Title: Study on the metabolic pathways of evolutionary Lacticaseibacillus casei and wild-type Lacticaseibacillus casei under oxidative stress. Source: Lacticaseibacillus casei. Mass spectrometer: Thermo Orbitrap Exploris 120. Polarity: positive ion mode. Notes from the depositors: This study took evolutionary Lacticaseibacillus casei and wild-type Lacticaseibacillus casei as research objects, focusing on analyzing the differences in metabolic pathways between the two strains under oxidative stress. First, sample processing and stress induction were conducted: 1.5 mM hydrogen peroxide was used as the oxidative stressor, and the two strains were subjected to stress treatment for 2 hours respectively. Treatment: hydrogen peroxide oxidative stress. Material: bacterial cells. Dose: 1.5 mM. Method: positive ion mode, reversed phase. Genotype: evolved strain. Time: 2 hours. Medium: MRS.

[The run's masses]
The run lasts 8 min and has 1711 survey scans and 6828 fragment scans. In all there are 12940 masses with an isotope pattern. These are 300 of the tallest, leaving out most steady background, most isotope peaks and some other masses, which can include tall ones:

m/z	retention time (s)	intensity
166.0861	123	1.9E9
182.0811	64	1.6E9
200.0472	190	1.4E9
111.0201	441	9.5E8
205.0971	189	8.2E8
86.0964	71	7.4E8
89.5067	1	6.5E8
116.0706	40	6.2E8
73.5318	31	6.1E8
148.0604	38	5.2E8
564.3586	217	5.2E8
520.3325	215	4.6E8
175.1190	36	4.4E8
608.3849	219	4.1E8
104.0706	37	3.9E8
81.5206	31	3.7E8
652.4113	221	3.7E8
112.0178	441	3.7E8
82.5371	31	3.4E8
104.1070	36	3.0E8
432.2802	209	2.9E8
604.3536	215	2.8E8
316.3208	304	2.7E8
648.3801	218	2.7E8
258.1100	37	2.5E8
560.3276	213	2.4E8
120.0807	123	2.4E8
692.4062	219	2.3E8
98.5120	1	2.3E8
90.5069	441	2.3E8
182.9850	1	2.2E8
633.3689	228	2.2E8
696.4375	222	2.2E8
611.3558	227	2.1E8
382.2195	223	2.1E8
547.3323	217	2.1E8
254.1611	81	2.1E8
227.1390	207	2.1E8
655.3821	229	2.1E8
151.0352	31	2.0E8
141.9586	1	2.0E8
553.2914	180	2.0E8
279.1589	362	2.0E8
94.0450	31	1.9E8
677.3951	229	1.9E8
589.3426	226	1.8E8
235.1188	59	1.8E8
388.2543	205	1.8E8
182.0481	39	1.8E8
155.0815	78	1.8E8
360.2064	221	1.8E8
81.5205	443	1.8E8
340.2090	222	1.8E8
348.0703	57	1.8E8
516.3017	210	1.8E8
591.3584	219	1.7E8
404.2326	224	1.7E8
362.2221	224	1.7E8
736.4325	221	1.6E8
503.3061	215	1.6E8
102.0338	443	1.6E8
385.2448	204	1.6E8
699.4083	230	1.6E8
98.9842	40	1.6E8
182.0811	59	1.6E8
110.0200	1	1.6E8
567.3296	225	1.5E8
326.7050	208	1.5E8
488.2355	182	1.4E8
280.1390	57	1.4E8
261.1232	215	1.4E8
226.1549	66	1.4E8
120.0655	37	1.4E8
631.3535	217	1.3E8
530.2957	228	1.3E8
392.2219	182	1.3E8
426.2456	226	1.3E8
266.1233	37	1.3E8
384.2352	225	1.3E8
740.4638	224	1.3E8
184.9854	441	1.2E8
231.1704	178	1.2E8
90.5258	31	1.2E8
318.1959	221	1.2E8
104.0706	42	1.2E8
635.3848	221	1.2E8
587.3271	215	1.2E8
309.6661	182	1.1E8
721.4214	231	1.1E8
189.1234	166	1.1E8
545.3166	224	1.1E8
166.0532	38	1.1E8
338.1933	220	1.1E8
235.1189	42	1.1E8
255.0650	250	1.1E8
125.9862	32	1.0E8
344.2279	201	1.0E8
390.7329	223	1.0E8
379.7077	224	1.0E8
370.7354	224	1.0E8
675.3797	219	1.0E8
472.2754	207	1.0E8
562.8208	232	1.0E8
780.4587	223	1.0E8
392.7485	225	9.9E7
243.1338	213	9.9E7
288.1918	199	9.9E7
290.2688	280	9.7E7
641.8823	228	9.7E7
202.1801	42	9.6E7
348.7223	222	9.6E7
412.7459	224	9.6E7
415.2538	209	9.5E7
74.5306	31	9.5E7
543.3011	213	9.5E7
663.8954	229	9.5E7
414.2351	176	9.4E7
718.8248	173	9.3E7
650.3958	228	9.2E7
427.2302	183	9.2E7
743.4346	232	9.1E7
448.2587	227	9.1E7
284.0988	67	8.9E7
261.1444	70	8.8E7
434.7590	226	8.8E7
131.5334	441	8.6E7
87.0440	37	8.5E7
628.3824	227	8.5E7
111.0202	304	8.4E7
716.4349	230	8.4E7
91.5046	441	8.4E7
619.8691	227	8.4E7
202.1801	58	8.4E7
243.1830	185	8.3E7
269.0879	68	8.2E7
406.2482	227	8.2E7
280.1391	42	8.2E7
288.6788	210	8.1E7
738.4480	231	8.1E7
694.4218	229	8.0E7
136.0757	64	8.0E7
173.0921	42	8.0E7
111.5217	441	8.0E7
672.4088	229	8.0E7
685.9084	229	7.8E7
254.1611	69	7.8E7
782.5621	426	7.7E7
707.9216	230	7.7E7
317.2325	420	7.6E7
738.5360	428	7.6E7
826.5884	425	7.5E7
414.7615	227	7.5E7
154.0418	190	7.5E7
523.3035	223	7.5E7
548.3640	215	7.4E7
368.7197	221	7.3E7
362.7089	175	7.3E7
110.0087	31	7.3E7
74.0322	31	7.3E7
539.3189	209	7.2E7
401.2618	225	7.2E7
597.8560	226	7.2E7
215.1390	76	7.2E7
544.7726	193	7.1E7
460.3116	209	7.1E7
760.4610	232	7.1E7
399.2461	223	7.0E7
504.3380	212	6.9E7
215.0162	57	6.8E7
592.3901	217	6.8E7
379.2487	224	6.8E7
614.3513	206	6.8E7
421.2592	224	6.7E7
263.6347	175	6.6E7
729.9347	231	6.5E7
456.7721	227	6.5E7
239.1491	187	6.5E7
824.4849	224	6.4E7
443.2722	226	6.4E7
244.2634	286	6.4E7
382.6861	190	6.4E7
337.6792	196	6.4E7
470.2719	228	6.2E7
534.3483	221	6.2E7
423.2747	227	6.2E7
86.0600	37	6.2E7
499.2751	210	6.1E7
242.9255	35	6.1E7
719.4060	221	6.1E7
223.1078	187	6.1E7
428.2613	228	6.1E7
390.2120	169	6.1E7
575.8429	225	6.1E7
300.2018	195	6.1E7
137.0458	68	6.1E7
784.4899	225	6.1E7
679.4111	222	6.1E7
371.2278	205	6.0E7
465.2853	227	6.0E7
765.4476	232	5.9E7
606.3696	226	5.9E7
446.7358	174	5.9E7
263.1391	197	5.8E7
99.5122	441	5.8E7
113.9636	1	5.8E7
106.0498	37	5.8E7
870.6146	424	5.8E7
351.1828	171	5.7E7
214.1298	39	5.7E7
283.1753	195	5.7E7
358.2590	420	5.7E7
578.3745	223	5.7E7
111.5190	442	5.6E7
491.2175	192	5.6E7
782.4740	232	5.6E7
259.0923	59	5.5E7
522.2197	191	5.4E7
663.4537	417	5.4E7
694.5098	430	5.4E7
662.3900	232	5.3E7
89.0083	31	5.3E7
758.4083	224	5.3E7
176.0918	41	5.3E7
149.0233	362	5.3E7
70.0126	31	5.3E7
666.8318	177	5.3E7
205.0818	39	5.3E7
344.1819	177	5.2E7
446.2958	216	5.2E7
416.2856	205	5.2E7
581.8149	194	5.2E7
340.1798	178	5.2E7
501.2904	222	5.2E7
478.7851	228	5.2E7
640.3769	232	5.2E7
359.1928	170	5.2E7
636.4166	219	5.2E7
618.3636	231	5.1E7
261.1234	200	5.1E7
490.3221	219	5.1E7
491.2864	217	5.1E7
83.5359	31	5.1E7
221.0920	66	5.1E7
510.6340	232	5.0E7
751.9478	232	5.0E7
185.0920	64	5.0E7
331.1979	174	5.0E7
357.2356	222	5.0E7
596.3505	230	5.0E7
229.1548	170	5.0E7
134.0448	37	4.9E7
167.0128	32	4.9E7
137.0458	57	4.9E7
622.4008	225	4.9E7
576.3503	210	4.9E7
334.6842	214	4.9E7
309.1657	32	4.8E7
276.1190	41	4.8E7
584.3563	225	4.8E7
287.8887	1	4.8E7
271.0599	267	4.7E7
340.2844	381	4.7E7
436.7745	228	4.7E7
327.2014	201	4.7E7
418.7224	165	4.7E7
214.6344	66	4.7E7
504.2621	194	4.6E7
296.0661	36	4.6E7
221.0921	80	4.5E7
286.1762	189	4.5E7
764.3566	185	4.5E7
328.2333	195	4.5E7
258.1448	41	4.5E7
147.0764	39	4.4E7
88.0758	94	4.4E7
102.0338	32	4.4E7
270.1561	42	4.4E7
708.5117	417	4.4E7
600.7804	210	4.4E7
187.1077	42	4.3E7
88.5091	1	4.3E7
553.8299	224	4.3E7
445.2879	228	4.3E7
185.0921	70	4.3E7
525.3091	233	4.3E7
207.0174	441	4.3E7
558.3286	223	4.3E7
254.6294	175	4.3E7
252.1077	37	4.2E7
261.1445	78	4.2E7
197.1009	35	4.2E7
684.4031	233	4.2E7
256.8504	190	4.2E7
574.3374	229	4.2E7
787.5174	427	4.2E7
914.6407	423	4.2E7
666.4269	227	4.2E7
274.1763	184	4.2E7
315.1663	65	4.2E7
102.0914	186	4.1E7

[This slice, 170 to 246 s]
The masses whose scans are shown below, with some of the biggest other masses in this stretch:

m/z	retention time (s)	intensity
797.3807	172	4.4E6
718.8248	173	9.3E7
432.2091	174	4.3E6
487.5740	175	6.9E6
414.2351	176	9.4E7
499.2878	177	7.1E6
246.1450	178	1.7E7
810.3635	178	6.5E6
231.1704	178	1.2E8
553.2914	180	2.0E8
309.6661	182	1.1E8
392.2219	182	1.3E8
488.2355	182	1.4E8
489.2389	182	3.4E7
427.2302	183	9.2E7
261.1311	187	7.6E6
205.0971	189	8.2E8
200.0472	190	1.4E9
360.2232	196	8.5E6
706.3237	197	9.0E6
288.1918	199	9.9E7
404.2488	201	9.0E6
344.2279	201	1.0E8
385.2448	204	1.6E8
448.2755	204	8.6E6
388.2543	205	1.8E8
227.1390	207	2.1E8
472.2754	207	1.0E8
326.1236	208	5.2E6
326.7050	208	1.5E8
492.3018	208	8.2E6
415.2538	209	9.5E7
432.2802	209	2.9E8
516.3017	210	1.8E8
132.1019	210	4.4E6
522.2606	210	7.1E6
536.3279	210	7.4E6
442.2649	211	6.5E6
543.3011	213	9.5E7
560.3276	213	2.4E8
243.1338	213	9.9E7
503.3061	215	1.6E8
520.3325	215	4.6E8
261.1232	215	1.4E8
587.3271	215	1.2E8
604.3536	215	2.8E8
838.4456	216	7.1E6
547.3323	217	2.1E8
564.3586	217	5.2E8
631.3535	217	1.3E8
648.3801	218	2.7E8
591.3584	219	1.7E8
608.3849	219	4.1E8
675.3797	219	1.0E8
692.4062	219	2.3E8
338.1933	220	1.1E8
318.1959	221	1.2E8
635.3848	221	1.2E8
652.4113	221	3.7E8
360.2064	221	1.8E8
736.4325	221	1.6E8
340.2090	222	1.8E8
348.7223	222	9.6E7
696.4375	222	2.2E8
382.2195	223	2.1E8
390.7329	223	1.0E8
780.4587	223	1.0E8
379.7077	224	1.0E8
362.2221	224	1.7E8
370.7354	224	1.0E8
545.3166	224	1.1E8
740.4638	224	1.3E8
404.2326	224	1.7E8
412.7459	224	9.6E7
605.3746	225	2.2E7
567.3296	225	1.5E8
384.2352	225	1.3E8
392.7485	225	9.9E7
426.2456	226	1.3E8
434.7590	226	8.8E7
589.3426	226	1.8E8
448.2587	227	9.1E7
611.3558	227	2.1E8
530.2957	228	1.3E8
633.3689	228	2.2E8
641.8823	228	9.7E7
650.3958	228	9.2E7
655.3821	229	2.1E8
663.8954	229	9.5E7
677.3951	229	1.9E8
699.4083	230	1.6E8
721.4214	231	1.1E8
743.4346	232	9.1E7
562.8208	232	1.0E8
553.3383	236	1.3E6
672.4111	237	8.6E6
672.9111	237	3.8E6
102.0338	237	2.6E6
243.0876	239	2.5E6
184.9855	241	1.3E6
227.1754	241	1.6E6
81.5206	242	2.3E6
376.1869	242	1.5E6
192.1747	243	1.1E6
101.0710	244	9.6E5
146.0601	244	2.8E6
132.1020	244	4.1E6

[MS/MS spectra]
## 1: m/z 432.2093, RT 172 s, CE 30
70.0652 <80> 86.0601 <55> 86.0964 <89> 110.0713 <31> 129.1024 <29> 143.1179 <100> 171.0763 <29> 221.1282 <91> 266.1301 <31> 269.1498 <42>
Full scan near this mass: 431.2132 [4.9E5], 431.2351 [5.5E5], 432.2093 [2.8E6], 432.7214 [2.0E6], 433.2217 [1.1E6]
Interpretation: Likely formula C17H29N5O8 ([M+H]+, ion C17H30N5O8+). This scan alone may not settle the call. Confidence 0.81.
Peak assignments: m/z 70.0652 C4H8N+ | m/z 86.0601 C4H8NO+ | m/z 86.0964 C5H12N+ | m/z 110.0713 C5H8N3+ | m/z 129.1024 C6H13N2O+ | m/z 143.1179 C7H15N2O+ | m/z 171.0763 C7H11N2O3+ | m/z 221.1282 C12H17N2O2+ | m/z 269.1498 C13H21N2O4+

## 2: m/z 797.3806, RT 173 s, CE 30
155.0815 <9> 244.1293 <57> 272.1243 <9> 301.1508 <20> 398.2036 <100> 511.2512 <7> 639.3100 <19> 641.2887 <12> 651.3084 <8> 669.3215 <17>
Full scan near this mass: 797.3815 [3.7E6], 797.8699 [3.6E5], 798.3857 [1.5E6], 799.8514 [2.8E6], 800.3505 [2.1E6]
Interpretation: Likely formula C33H52N10O13 ([M+H]+, ion C33H53N10O13+). Confidence 0.73.
Peak assignments: m/z 155.0815 C7H11N2O2+ | m/z 244.1293 C10H18N3O4+ | m/z 272.1243 C11H18N3O5+ | m/z 301.1508 C12H21N4O5+ | m/z 639.3100 C27H43N8O10+ | m/z 641.2887 C26H41N8O11+ | m/z 651.3084 C28H43N8O10+

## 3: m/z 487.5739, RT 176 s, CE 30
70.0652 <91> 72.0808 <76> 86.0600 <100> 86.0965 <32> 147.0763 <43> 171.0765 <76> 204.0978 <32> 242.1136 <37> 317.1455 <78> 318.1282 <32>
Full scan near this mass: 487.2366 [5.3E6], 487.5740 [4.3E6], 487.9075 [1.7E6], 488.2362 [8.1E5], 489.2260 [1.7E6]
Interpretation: Fragments with one fitting formula: 171.0765 C7H11N2O3+, 147.0763 C5H11N2O3+, 86.0965 C5H12N+, 86.0600 C4H8NO+, 72.0808 C4H10N+, 70.0652 C4H8N+. The spectrum may be mixed.

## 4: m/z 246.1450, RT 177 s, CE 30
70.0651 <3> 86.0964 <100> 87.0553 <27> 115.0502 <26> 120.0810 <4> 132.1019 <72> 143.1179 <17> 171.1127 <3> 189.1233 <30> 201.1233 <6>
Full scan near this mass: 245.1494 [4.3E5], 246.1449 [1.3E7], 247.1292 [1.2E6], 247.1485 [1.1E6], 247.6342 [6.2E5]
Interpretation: Tentatively Gly-Gly-Leu, CC(C)CC(NC(=O)CNC(=O)CN)C(=O)O or a related isomer (C10H19N3O4, [M+H]+). Confidence 0.62. Likely class: Carboxylic acids and derivatives.
Peak assignments: m/z 86.0964 C5H12N+ | m/z 87.0553 C3H7N2O+ | m/z 115.0502 C4H7N2O2+ | m/z 120.0810 C8H10N+ | m/z 132.1019 C6H14NO2+ | m/z 143.1179 C7H15N2O+ | m/z 189.1233 C8H17N2O3+ (C2H3NO lost) | m/z 201.1233 C9H17N2O3+ (CH3NO lost)

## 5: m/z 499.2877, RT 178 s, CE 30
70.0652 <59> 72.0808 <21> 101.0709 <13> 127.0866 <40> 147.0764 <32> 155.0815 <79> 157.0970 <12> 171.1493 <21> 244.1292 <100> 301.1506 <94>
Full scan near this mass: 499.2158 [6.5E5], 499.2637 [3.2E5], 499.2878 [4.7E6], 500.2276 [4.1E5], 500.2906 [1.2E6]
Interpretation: Likely formula C22H38N6O7 ([M+H]+, ion C22H39N6O7+). Confidence 0.85. Likely class: Polypeptides. This scan alone may not settle the call.
Structure candidates for C22H38N6O7 [M+H]+, most likely first: CC(C)C(N)C(=O)NC(C(=O)NCC(=O)N1CCCC1C(=O)NC(CCC(N)=O)C(=O)O)C(C)C (in silico) (0.14) | not listed (0.86)
Peak assignments: m/z 70.0652 C4H8N+ | m/z 72.0808 C4H10N+ | m/z 101.0709 C4H9N2O+ | m/z 127.0866 C6H11N2O+ | m/z 147.0764 C5H11N2O3+ | m/z 155.0815 C7H11N2O2+ | m/z 157.0970 C7H13N2O2+ | m/z 171.1493 C9H19N2O+ | m/z 244.1292 C10H18N3O4+ | m/z 301.1506 C12H21N4O5+

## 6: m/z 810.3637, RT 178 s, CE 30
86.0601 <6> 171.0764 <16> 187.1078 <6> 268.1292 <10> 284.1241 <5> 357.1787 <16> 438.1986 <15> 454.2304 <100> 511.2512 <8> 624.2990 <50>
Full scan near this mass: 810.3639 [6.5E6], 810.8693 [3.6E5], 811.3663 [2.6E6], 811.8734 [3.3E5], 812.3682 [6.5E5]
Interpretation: Likely formula C34H51N9O14 ([M+H]+, ion C34H52N9O14+). Confidence 0.73.
Structure candidates for C34H51N9O14 [M+H]+, most likely first: CC(NC(=O)C1CCCN1C(=O)CNC(=O)C1CC(O)CN1C(=O)C1CCCN1C(=O)CNC(=O)C1CC(O)CN1C(=O)C(CCC(=O)O)NC(=O)CN)C(=O)O (in silico) (0.14) | not listed (0.86)
Peak assignments: m/z 86.0601 C4H8NO+ | m/z 171.0764 C7H11N2O3+ | m/z 187.1078 C8H15N2O3+ | m/z 268.1292 C12H18N3O4+ | m/z 284.1241 C12H18N3O5+ | m/z 357.1787 C16H21N8O2+ | m/z 511.2512 C22H35N6O8+

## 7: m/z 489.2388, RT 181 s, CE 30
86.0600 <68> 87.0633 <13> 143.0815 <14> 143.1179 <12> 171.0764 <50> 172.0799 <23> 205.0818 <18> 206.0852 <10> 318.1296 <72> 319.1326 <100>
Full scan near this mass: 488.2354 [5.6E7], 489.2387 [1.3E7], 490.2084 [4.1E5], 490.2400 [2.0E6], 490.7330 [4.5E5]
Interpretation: Likely formula C20H33N5O9 ([M+H]+, ion C20H34N5O9+). The selected precursor is its M+1 isotope peak. Confidence 0.89.

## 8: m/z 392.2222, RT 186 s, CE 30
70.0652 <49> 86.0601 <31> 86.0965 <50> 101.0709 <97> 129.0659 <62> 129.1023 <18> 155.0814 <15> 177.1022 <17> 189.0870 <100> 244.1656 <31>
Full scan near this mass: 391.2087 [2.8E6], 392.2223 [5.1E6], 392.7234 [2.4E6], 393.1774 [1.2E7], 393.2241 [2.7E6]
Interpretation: Likely multiply charged ion. This ion alone may not settle the call. Confidence 0.90.

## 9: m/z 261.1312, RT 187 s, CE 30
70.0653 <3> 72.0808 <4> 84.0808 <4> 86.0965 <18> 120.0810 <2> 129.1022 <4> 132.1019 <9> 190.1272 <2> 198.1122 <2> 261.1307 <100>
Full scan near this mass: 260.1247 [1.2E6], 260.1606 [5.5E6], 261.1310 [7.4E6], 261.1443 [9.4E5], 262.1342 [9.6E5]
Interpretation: Fragments with one fitting formula: 132.1019 C6H14NO2+, 129.1022 C6H13N2O+, 120.0810 C8H10N+, 86.0965 C5H12N+, 84.0808 C5H10N+, 72.0808 C4H10N+, 70.0653 C4H8N+.

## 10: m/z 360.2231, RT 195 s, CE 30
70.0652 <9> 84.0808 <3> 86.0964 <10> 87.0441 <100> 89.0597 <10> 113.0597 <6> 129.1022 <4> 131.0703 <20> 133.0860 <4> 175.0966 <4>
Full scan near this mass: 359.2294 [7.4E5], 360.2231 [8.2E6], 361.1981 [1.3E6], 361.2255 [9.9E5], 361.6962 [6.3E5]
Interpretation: Tentative composition C15H30N5O5+. This ion alone may not settle the call. Confidence 0.74.
Peak assignments: m/z 70.0652 C4H8N+ | m/z 86.0964 C5H12N+ | m/z 87.0441 C4H7O2+ | m/z 89.0597 C4H9O2+ | m/z 113.0597 C6H9O2+ | m/z 129.1022 C6H13N2O+ | m/z 131.0703 C6H11O3+ | m/z 175.0966 C8H15O4+

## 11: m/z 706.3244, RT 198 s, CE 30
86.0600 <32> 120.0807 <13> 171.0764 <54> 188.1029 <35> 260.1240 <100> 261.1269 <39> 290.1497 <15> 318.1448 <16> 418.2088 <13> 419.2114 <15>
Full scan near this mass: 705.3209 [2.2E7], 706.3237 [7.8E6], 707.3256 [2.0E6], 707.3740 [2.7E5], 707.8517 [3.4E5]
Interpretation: Likely formula C31H44N8O11 ([M+H]+, ion C31H45N8O11+). The selected precursor is its M+1 isotope peak. Confidence 0.85.

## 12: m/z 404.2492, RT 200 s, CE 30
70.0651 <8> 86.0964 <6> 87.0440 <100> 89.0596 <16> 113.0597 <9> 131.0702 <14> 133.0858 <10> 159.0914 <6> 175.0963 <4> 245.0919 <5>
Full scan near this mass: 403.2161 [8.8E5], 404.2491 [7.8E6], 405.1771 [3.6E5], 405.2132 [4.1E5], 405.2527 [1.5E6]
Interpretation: Fragments with one fitting formula: 159.0914 C10H11N2+, 133.0858 C6H13O3+, 131.0702 C6H11O3+, 113.0597 C6H9O2+, 89.0596 C4H9O2+, 87.0440 C4H7O2+, 86.0964 C5H12N+, 70.0651 C4H8N+.

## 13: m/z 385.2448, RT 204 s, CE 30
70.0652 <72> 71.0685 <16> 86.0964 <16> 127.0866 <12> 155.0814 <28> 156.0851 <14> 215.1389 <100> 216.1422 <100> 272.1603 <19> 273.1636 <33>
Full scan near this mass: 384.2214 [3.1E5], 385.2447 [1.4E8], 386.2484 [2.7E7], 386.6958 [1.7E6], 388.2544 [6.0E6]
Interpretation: Likely formula C18H32N4O5 ([M+H]+, ion C18H33N4O5+). Confidence 1.00. Likely class: Polypeptides.
Structure candidates for C18H32N4O5 [M+H]+, most likely first: CC(C)CC(N)C(=O)NCC(=O)N1CCCC1C(=O)NC(C(=O)O)C(C)C (in silico) (0.06) | CCC(C)C(N)C(=O)NCC(=O)N1CCCC1C(=O)NC(C(=O)O)C(C)C (in silico) (0.04) | not listed (0.90)
Peak assignments: m/z 70.0652 C4H8N+ | m/z 86.0964 C5H12N+ | m/z 127.0866 C6H11N2O+ | m/z 155.0814 C7H11N2O2+ | m/z 215.1389 C10H19N2O3+ | m/z 272.1603 C12H22N3O4+

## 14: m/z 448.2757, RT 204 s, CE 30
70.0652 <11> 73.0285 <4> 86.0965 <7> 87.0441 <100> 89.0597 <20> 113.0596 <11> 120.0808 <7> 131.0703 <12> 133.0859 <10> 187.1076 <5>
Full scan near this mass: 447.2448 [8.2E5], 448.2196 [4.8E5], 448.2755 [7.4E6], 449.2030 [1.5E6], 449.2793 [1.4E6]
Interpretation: Tentative composition C18H42NO11+. Confidence 0.66.
Peak assignments: m/z 73.0285 C3H5O2+ | m/z 87.0441 C4H7O2+ | m/z 89.0597 C4H9O2+ | m/z 113.0596 C6H9O2+ | m/z 131.0703 C6H11O3+ | m/z 133.0859 C6H13O3+

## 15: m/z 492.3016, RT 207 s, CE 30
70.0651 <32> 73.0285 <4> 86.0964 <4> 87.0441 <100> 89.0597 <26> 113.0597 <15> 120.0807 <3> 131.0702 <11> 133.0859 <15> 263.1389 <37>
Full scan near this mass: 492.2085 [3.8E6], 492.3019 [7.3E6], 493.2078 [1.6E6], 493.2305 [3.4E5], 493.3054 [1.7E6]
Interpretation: Tentative composition C20H46NO12+. Confidence 0.63.
Peak assignments: m/z 87.0441 C4H7O2+ | m/z 89.0597 C4H9O2+ | m/z 113.0597 C6H9O2+ | m/z 131.0702 C6H11O3+ | m/z 133.0859 C6H13O3+

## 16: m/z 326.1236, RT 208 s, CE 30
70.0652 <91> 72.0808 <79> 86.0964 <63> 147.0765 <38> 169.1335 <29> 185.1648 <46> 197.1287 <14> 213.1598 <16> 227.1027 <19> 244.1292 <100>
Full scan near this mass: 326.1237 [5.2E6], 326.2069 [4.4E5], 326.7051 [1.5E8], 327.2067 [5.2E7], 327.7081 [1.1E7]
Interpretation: Composition C15H20NO7+; not identified further. This ion alone may not settle the call. The spectrum may be mixed.

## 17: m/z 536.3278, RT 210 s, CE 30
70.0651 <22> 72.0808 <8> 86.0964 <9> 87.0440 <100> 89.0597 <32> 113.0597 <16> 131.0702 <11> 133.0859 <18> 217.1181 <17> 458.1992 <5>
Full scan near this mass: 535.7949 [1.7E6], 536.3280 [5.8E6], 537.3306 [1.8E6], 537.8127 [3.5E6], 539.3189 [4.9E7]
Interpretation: Tentative composition C22H50NO13+. Confidence 0.84.
Peak assignments: m/z 87.0440 C4H7O2+ | m/z 89.0597 C4H9O2+ | m/z 113.0597 C6H9O2+ | m/z 131.0702 C6H11O3+ | m/z 133.0859 C6H13O3+

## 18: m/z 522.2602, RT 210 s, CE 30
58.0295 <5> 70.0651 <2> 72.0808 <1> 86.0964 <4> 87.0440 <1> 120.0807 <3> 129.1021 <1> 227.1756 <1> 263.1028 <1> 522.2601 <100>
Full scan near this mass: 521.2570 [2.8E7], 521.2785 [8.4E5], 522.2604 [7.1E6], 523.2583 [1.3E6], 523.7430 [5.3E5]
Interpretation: Fragments with one fitting formula: 129.1021 C6H13N2O+, 120.0807 C8H10N+, 87.0440 C4H7O2+, 86.0964 C5H12N+, 72.0808 C4H10N+, 70.0651 C4H8N+.

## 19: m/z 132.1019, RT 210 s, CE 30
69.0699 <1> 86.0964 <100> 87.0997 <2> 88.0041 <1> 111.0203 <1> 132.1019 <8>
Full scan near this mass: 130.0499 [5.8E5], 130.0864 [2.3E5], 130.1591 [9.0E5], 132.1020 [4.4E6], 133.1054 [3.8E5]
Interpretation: Tentatively Leucine, CC(C)CC(N)C(=O)O or a related isomer (C6H13NO2, [M+H]+). Confidence 0.60. Likely class: Carboxylic acids and derivatives.
Peak assignments: m/z 86.0964 C5H12N+ (CH2O2 lost) | m/z 132.1019 C6H14NO2+ precursor

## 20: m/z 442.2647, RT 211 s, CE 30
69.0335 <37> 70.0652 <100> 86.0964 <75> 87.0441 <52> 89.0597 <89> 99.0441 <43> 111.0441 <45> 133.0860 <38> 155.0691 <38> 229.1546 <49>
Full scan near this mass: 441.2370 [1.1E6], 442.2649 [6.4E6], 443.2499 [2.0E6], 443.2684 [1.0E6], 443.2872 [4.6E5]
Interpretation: Likely formula C20H35N5O6 ([M+H]+, ion C20H36N5O6+). This scan alone may not settle the call. Confidence 0.76.
Structure candidates for C20H35N5O6 [M+H]+, most likely first: CCC(C)C(NC(=O)C1CCCN1C(=O)C(NC(=O)C(N)CC(N)=O)C(C)C)C(=O)O (in silico) (0.07) | CC(C)CC(NC(=O)C1CCCN1C(=O)C(NC(=O)C(N)CC(N)=O)C(C)C)C(=O)O (in silico) (0.04) | not listed (0.89)
Peak assignments: m/z 69.0335 C4H5O+ | m/z 70.0652 C4H8N+ | m/z 86.0964 C5H12N+ | m/z 87.0441 C4H7O2+ | m/z 89.0597 C4H9O2+ | m/z 99.0441 C5H7O2+ | m/z 111.0441 C6H7O2+ | m/z 133.0860 C6H13O3+ | m/z 155.0691 C6H9N3O2+• | m/z 229.1546 C11H21N2O3+

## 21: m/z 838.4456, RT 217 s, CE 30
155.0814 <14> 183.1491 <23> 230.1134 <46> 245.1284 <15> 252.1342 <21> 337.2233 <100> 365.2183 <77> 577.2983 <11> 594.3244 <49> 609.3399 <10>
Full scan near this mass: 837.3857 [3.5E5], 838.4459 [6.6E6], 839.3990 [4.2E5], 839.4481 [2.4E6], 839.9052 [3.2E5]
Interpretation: Tentatively CCC(C)C(NC(=O)C1CCCN1C(=O)CNC(=O)C1CCCN1C(=O)C(Cc1ccccc1)NC(=O)C1CCCN1)C(=O)N1CCCC1C(=O)NC(CC(N)=O)C(=O)O or a related isomer (C41H59N9O10, [M+H]+). Confidence 0.51. Likely class: Peptidomimetics.
Peak assignments: m/z 155.0814 C7H11N2O2+ | m/z 183.1491 C10H19N2O+ | m/z 230.1134 C9H16N3O4+ | m/z 245.1284 C14H17N2O2+ | m/z 252.1342 C12H18N3O3+ | m/z 337.2233 C17H29N4O3+ | m/z 365.2183 C18H29N4O4+ | m/z 577.2983 C27H41N6O8+ | m/z 594.3244 C27H44N7O8+ | m/z 609.3399 C32H45N6O6+

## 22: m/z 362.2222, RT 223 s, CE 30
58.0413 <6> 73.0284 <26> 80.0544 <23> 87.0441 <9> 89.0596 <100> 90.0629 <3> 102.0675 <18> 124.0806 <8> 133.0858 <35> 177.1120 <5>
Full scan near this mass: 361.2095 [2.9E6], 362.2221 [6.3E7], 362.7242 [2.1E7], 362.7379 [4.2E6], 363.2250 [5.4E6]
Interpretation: Likely multiply charged ion. This ion alone may not settle the call. Confidence 0.90.

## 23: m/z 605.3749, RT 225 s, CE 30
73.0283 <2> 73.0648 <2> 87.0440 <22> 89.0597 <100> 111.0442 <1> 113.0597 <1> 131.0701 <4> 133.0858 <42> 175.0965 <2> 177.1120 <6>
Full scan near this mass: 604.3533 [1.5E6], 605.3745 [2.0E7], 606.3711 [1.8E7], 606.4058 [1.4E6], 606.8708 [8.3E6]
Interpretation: Likely formula C27H56O14 ([M+H]+, ion C27H57O14+). Confidence 0.78. Likely class: Organooxygen compounds.
Structure candidates for C27H56O14 [M+H]+, most likely first: COCCOCCOCCOCCOCCOCCOCCOCCOCCOCCOCCOCCOCCO (0.22) | OCCOCCOCCOCCOCCOCCOCCCOCCOCCOCCOCCOCCOCCO (in silico) (0.06) | CC(COCCOCCOCCOCCOCCOCCO)OCCOCCOCCOCCOCCOCCO (in silico) (0.05) | not listed (0.67)
Peak assignments: m/z 87.0440 C4H7O2+ | m/z 89.0597 C4H9O2+ | m/z 131.0701 C6H11O3+ | m/z 133.0858 C6H13O3+ | m/z 177.1120 C8H17O4+

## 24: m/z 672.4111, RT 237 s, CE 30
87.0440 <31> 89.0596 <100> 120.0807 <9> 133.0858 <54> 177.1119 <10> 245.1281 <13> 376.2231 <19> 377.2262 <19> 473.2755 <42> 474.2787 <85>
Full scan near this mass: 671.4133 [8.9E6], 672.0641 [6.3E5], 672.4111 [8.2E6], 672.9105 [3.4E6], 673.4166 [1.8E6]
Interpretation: Fragments with one fitting formula: 133.0858 C6H13O3+, 120.0807 C8H10N+, 89.0596 C4H9O2+, 87.0440 C4H7O2+.

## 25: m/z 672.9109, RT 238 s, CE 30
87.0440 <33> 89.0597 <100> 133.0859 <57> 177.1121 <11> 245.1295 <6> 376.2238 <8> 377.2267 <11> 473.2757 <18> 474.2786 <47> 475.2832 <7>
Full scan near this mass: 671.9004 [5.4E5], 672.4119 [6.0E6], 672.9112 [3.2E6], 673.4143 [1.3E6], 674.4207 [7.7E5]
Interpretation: Fragments with one fitting formula: 133.0859 C6H13O3+, 89.0597 C4H9O2+, 87.0440 C4H7O2+. The spectrum may be mixed.

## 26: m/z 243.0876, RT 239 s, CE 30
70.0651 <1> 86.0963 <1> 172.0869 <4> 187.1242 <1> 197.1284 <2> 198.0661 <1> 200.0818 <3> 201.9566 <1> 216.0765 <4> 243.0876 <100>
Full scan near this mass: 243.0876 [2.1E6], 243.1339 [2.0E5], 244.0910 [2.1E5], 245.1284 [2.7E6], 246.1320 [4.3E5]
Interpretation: [M+H]+ of C12H10N4O2, probably lumichrome, Cc1cc2nc3[nH]c(=O)[nH]c(=O)c3nc2cc1C. Confidence 0.89. Likely class: Pteridines and derivatives.
Structure candidates for C12H10N4O2 [M+H]+, most likely first: lumichrome, Cc1cc2nc3[nH]c(=O)[nH]c(=O)c3nc2cc1C (0.89) | not listed (0.11)
Peak assignments: m/z 172.0869 C10H10N3+ (C2HNO2 lost) | m/z 198.0661 C11H8N3O+ (CH3NO lost) | m/z 200.0818 C11H10N3O+ (HNCO lost) | m/z 216.0765 C11H10N3O2+ (HCN lost) | m/z 243.0876 C12H11N4O2+ precursor

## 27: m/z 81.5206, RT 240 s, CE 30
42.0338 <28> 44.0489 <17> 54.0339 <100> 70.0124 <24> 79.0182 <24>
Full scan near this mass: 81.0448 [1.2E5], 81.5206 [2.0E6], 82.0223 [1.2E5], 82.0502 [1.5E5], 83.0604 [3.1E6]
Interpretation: Unknown.

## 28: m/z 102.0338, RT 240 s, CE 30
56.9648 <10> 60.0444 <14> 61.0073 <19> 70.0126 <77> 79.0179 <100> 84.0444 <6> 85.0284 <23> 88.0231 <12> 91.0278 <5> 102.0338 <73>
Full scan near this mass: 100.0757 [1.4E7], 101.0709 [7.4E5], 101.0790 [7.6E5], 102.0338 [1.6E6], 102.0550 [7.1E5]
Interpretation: No confident match or formula.

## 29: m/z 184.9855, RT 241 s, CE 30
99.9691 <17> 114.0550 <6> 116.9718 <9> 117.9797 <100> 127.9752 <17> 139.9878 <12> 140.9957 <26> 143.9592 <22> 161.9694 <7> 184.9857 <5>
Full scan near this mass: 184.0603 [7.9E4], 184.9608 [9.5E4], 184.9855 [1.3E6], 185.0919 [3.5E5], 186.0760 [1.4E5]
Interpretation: Likely inorganic or metal-containing ion. Confidence 0.80.

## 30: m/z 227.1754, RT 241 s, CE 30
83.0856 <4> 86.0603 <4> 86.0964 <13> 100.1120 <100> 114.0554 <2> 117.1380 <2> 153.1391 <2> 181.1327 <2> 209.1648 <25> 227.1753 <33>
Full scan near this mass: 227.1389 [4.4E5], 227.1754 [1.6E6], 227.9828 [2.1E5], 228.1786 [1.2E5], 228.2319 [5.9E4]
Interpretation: [M+H]+ of C12H22N2O2; best candidate, uncertain: 1,8-diazacyclotetradecane-2,7-dione, O=C1CCCCC(=O)NCCCCCCN1. Confidence 0.52.
Structure candidates for C12H22N2O2 [M+H]+, most likely first: 1,8-diazacyclotetradecane-2,7-dione, O=C1CCCCC(=O)NCCCCCCN1 (0.52) | not listed (0.48)
Peak assignments: m/z 86.0603 C4H8NO+ | m/z 86.0964 C5H12N+ | m/z 100.1120 C6H14N+ | m/z 209.1648 C12H21N2O+ (H2O lost) | m/z 227.1753 C12H23N2O2+ precursor

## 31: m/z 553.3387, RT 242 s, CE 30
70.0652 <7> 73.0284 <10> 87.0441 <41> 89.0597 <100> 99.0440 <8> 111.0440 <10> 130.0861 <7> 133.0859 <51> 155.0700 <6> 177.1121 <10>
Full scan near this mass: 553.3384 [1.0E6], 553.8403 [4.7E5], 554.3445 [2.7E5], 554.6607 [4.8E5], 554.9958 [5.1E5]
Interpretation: Fragments with one fitting formula: 155.0700 C8H11O3+, 133.0859 C6H13O3+, 130.0861 C6H12NO2+, 111.0440 C6H7O2+, 99.0440 C5H7O2+, 89.0597 C4H9O2+, 87.0441 C4H7O2+, 73.0284 C3H5O2+, 70.0652 C4H8N+.

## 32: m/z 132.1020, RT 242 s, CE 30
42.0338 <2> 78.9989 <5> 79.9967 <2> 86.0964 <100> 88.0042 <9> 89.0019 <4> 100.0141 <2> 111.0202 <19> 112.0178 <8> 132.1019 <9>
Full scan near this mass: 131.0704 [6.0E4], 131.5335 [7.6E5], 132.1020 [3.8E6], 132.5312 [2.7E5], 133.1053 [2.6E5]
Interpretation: Likely formula C6H13NO2 ([M+H]+, ion C6H14NO2+). Confidence 0.93. Likely class: Carboxylic acids and derivatives. This scan alone may not settle the call.
Structure candidates for C6H13NO2 [M+H]+, most likely first: Leucine, CC(C)CC(N)C(=O)O (0.12) | Isoleucine, CCC(C)C(N)C(=O)O (0.06) | Norleucine, CCCCC(N)C(=O)O (0.04) | not listed (0.78)
Peak assignments: m/z 86.0964 C5H12N+ (CH2O2 lost) | m/z 132.1019 C6H14NO2+ precursor

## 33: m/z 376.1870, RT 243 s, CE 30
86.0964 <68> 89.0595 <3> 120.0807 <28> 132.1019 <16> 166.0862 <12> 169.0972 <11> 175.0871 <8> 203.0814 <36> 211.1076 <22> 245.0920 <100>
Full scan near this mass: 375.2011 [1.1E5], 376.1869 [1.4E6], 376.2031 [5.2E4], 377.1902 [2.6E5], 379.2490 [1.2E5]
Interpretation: Composition C19H26N3O5+; not identified further. Confidence 0.99. Likely class: Carboxylic acids and derivatives.
Peak assignments: m/z 86.0964 C5H12N+ | m/z 120.0807 C8H10N+ | m/z 132.1019 C6H14NO2+ | m/z 166.0862 C9H12NO2+ | m/z 169.0972 C8H13N2O2+ | m/z 175.0871 C10H11N2O+ | m/z 203.0814 C11H11N2O2+ | m/z 211.1076 C10H15N2O3+ | m/z 245.0920 C13H13N2O3+

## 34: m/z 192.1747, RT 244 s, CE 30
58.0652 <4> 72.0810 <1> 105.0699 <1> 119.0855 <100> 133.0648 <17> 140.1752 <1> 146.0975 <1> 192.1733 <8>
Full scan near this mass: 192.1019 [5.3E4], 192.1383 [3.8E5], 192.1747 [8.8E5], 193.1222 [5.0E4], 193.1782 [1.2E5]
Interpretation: Composition C13H22N+; not identified further. Confidence 0.98.
Peak assignments: m/z 58.0652 C3H8N+ | m/z 119.0855 C9H11+ (C4H11N lost) | m/z 192.1733 C13H22N+ precursor

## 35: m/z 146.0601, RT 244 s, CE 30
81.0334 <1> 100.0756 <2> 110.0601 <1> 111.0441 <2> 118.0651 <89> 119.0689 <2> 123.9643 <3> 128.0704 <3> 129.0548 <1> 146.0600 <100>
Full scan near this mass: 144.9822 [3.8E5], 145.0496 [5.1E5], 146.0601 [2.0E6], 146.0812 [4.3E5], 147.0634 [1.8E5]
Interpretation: Composition C9H8NO+; not identified further. Confidence 1.00.
Peak assignments: m/z 118.0651 C8H8N+ (CO lost) | m/z 146.0600 C9H8NO+ precursor

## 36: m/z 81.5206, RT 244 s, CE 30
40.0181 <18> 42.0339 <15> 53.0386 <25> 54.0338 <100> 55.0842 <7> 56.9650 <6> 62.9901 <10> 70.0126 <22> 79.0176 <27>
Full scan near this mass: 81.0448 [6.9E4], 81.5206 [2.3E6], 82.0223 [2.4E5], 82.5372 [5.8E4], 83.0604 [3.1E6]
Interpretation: Unassigned.

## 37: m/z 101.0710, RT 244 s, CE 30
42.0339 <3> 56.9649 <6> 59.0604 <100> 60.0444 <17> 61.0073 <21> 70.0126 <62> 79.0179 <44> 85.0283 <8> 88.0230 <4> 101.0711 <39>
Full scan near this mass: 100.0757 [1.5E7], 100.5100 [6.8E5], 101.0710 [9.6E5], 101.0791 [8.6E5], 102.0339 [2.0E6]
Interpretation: Losses from the precursor: C2H2O to 59.0604. Fragments with one fitting formula: 60.0444 C2H6NO+, 59.0604 C2H7N2+. The spectrum may be mixed.

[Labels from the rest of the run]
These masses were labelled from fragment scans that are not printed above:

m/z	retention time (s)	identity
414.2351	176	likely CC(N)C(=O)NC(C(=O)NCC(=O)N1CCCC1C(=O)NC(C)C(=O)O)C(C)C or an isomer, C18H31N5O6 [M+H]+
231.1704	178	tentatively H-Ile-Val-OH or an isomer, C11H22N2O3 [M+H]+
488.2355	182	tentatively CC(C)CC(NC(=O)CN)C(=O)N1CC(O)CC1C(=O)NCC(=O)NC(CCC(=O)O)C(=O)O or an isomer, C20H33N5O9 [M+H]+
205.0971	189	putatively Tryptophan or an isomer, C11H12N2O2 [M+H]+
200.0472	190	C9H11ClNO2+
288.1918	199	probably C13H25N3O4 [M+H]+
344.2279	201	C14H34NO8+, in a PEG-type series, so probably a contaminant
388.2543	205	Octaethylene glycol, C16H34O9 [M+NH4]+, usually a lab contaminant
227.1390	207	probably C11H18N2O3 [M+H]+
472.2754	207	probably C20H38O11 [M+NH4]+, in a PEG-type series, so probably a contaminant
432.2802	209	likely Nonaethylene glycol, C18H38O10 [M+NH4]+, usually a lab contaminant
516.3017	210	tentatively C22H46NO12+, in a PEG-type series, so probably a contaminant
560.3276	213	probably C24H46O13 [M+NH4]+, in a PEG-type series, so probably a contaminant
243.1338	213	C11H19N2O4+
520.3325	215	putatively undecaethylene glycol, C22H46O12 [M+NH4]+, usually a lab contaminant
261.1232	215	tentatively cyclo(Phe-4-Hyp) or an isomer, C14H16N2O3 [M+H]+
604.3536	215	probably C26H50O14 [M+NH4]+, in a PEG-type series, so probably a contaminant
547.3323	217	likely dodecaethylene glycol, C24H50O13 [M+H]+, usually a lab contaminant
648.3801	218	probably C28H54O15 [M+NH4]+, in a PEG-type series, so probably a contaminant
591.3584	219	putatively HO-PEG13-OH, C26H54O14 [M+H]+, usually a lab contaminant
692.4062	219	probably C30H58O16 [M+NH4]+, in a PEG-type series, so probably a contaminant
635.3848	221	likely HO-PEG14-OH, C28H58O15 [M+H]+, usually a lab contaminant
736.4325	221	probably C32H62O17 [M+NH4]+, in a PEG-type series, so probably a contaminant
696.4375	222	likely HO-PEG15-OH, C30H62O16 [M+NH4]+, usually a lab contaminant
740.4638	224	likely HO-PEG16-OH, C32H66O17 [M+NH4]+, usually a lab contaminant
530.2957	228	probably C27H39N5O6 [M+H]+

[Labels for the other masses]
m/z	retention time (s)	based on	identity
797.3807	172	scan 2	probably C33H52N10O13 [M+H]+
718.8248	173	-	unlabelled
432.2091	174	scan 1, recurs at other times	probably C17H29N5O8 [M+H]+ (perhaps background, or a peak's tail)
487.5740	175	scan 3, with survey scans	probably an isotope peak of 487.2379
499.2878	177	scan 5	probably C22H38N6O7 [M+H]+
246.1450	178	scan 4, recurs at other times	tentatively Gly-Gly-Leu or an isomer, C10H19N3O4 [M+H]+ (perhaps background, or a peak's tail)
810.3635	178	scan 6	probably C34H51N9O14 [M+H]+
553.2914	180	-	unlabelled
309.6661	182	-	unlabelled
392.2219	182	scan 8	probably a multiply charged ion
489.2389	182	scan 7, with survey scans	probably an isotope peak of 488.2355
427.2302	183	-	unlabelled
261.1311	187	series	likely a PEG-type polymer or detergent, one of a series with steps of C2H4O
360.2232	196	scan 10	tentatively C15H30N5O5+
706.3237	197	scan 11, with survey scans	probably an isotope peak of 705.3210
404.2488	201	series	likely a PEG-type polymer or detergent, one of a series with steps of C2H4O
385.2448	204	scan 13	probably C18H32N4O5 [M+H]+
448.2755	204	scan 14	tentatively C18H42NO11+, in a PEG-type series, so probably a contaminant
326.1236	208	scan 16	probably C15H20NO7+ (the spectrum may be mixed)
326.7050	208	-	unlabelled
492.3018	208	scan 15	tentatively C20H46NO12+, in a PEG-type series, so probably a contaminant
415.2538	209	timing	probably [M+H]+ of the molecule that gives 432.2802 (likely Nonaethylene glycol), usually a lab contaminant
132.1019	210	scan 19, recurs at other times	tentatively Leucine or an isomer, C6H13NO2 [M+H]+ (perhaps background, or a peak's tail)
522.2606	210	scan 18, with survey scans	probably an isotope peak of 521.2571
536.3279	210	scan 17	tentatively C22H50NO13+, in a PEG-type series, so probably a contaminant
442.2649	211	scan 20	probably C20H35N5O6 [M+H]+
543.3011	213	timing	probably [M+H]+ of the molecule that gives 560.3276 (C24H46O13), in a PEG-type series, so probably a contaminant
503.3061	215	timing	probably [M+H]+ of the molecule that gives 520.3325 (putatively undecaethylene glycol), usually a lab contaminant
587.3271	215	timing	probably [M+H]+ of the molecule that gives 604.3536 (C26H50O14), in a PEG-type series, so probably a contaminant
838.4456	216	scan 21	tentatively CCC(C)C(NC(=O)C1CCCN1C(=O)CNC(=O)C1CCCN1C(=O)C(Cc1ccccc1)NC(=O)C1CCCN1)C(=O)N1CCCC1C(=O)NC(CC(N)=O)C(=O)O or an isomer, C41H59N9O10 [M+H]+
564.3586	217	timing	probably [M+NH4]+ of the molecule that gives 547.3323 (likely dodecaethylene glycol), usually a lab contaminant
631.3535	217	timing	probably [M+H]+ of the molecule that gives 648.3801 (C28H54O15), in a PEG-type series, so probably a contaminant
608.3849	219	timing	probably [M+NH4]+ of the molecule that gives 591.3584 (putatively HO-PEG13-OH), usually a lab contaminant
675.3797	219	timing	probably [M+H]+ of the molecule that gives 692.4062 (C30H58O16), in a PEG-type series, so probably a contaminant
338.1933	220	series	likely a PEG-type polymer or detergent, one of a series with steps of C2H4O
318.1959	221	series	likely a PEG-type polymer or detergent, one of a series with steps of C2H4O
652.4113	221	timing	probably [M+NH4]+ of the molecule that gives 635.3848 (likely HO-PEG14-OH), usually a lab contaminant
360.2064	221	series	likely a PEG-type polymer or detergent, one of a series with steps of C2H4O
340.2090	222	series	likely a PEG-type polymer or detergent, one of a series with steps of C2H4O
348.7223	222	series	likely a PEG-type polymer or detergent, one of a series with steps of C2H4O
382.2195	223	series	likely a PEG-type polymer or detergent, one of a series with steps of C2H4O
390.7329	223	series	likely a PEG-type polymer or detergent, one of a series with steps of C2H4O
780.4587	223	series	likely a PEG-type polymer or detergent, one of a series with steps of C2H4O
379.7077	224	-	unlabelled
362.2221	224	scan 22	probably a multiply charged ion, in a PEG-type series, so probably a contaminant
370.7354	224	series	likely a PEG-type polymer or detergent, one of a series with steps of C2H4O
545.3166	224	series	likely a PEG-type polymer or detergent, one of a series with steps of C2H4O
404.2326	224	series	likely a PEG-type polymer or detergent, one of a series with steps of C2H4O
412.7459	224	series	likely a PEG-type polymer or detergent, one of a series with steps of C2H4O
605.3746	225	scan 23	probably C27H56O14 [M+H]+, in a PEG-type series, so probably a contaminant
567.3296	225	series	likely a PEG-type polymer or detergent, one of a series with steps of C2H4O
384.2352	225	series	likely a PEG-type polymer or detergent, one of a series with steps of C2H4O
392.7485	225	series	likely a PEG-type polymer or detergent, one of a series with steps of C2H4O
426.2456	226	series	likely a PEG-type polymer or detergent, one of a series with steps of C2H4O
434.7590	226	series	likely a PEG-type polymer or detergent, one of a series with steps of C2H4O
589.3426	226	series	likely a PEG-type polymer or detergent, one of a series with steps of C2H4O
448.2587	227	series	likely a PEG-type polymer or detergent, one of a series with steps of C2H4O
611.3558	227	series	likely a PEG-type polymer or detergent, one of a series with steps of C2H4O
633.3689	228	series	likely a PEG-type polymer or detergent, one of a series with steps of C2H4O
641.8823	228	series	likely a PEG-type polymer or detergent, one of a series with steps of C2H4O
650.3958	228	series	likely a PEG-type polymer or detergent, one of a series with steps of C2H4O
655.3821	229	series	likely a PEG-type polymer or detergent, one of a series with steps of C2H4O
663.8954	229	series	likely a PEG-type polymer or detergent, one of a series with steps of C2H4O
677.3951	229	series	likely a PEG-type polymer or detergent, one of a series with steps of C2H4O
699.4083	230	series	likely a PEG-type polymer or detergent, one of a series with steps of C2H4O
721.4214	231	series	likely a PEG-type polymer or detergent, one of a series with steps of C2H4O
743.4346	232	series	likely a PEG-type polymer or detergent, one of a series with steps of C2H4O
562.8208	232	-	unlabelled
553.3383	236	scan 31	unlabelled
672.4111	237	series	likely a PEG-type polymer or detergent, one of a series with steps of C2H4O
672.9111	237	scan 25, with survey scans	probably an isotope peak of 672.4111
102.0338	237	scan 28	unlabelled
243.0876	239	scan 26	likely lumichrome, C12H10N4O2 [M+H]+
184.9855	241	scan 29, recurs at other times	probably an inorganic or metal-containing ion (perhaps background, or a peak's tail)
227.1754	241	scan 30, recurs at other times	tentatively 1,8-diazacyclotetradecane-2,7-dione, C12H22N2O2 [M+H]+, usually a lab contaminant (perhaps background, or a peak's tail)
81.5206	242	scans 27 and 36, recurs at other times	unlabelled (perhaps background, or a peak's tail)
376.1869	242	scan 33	C19H26N3O5+
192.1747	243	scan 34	C13H22N+
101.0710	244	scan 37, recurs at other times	unlabelled (perhaps background, or a peak's tail)
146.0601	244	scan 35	C9H8NO+
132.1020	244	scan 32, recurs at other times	probably C6H13NO2 [M+H]+ (perhaps background, or a peak's tail)

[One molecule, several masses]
- At 209 s, 2 masses probably come from one molecule, likely Nonaethylene glycol (C18H38O10), usually a lab contaminant: 432.2802 [M+NH4]+ and 415.2538 [M+H]+.
- At 213 s, 2 masses probably come from one molecule, C24H46O13, in a PEG-type series, so probably a contaminant: 560.3276 [M+NH4]+ and 543.3011 [M+H]+.
- At 215 s, 2 masses probably come from one molecule, putatively undecaethylene glycol (C22H46O12), usually a lab contaminant: 520.3325 [M+NH4]+ and 503.3061 [M+H]+.
- At 215 s, 2 masses probably come from one molecule, C26H50O14, in a PEG-type series, so probably a contaminant: 604.3536 [M+NH4]+ and 587.3271 [M+H]+.
- At 217 s, 2 masses probably come from one molecule, likely dodecaethylene glycol (C24H50O13), usually a lab contaminant: 547.3323 [M+H]+ and 564.3586 [M+NH4]+.
- At 218 s, 2 masses probably come from one molecule, C28H54O15, in a PEG-type series, so probably a contaminant: 648.3801 [M+NH4]+ and 631.3535 [M+H]+.
- At 219 s, 2 masses probably come from one molecule, putatively HO-PEG13-OH (C26H54O14), usually a lab contaminant: 591.3584 [M+H]+ and 608.3849 [M+NH4]+.
- At 219 s, 2 masses probably come from one molecule, C30H58O16, in a PEG-type series, so probably a contaminant: 692.4062 [M+NH4]+ and 675.3797 [M+H]+.
- At 221 s, 2 masses probably come from one molecule, likely HO-PEG14-OH (C28H58O15), usually a lab contaminant: 635.3848 [M+H]+ and 652.4113 [M+NH4]+.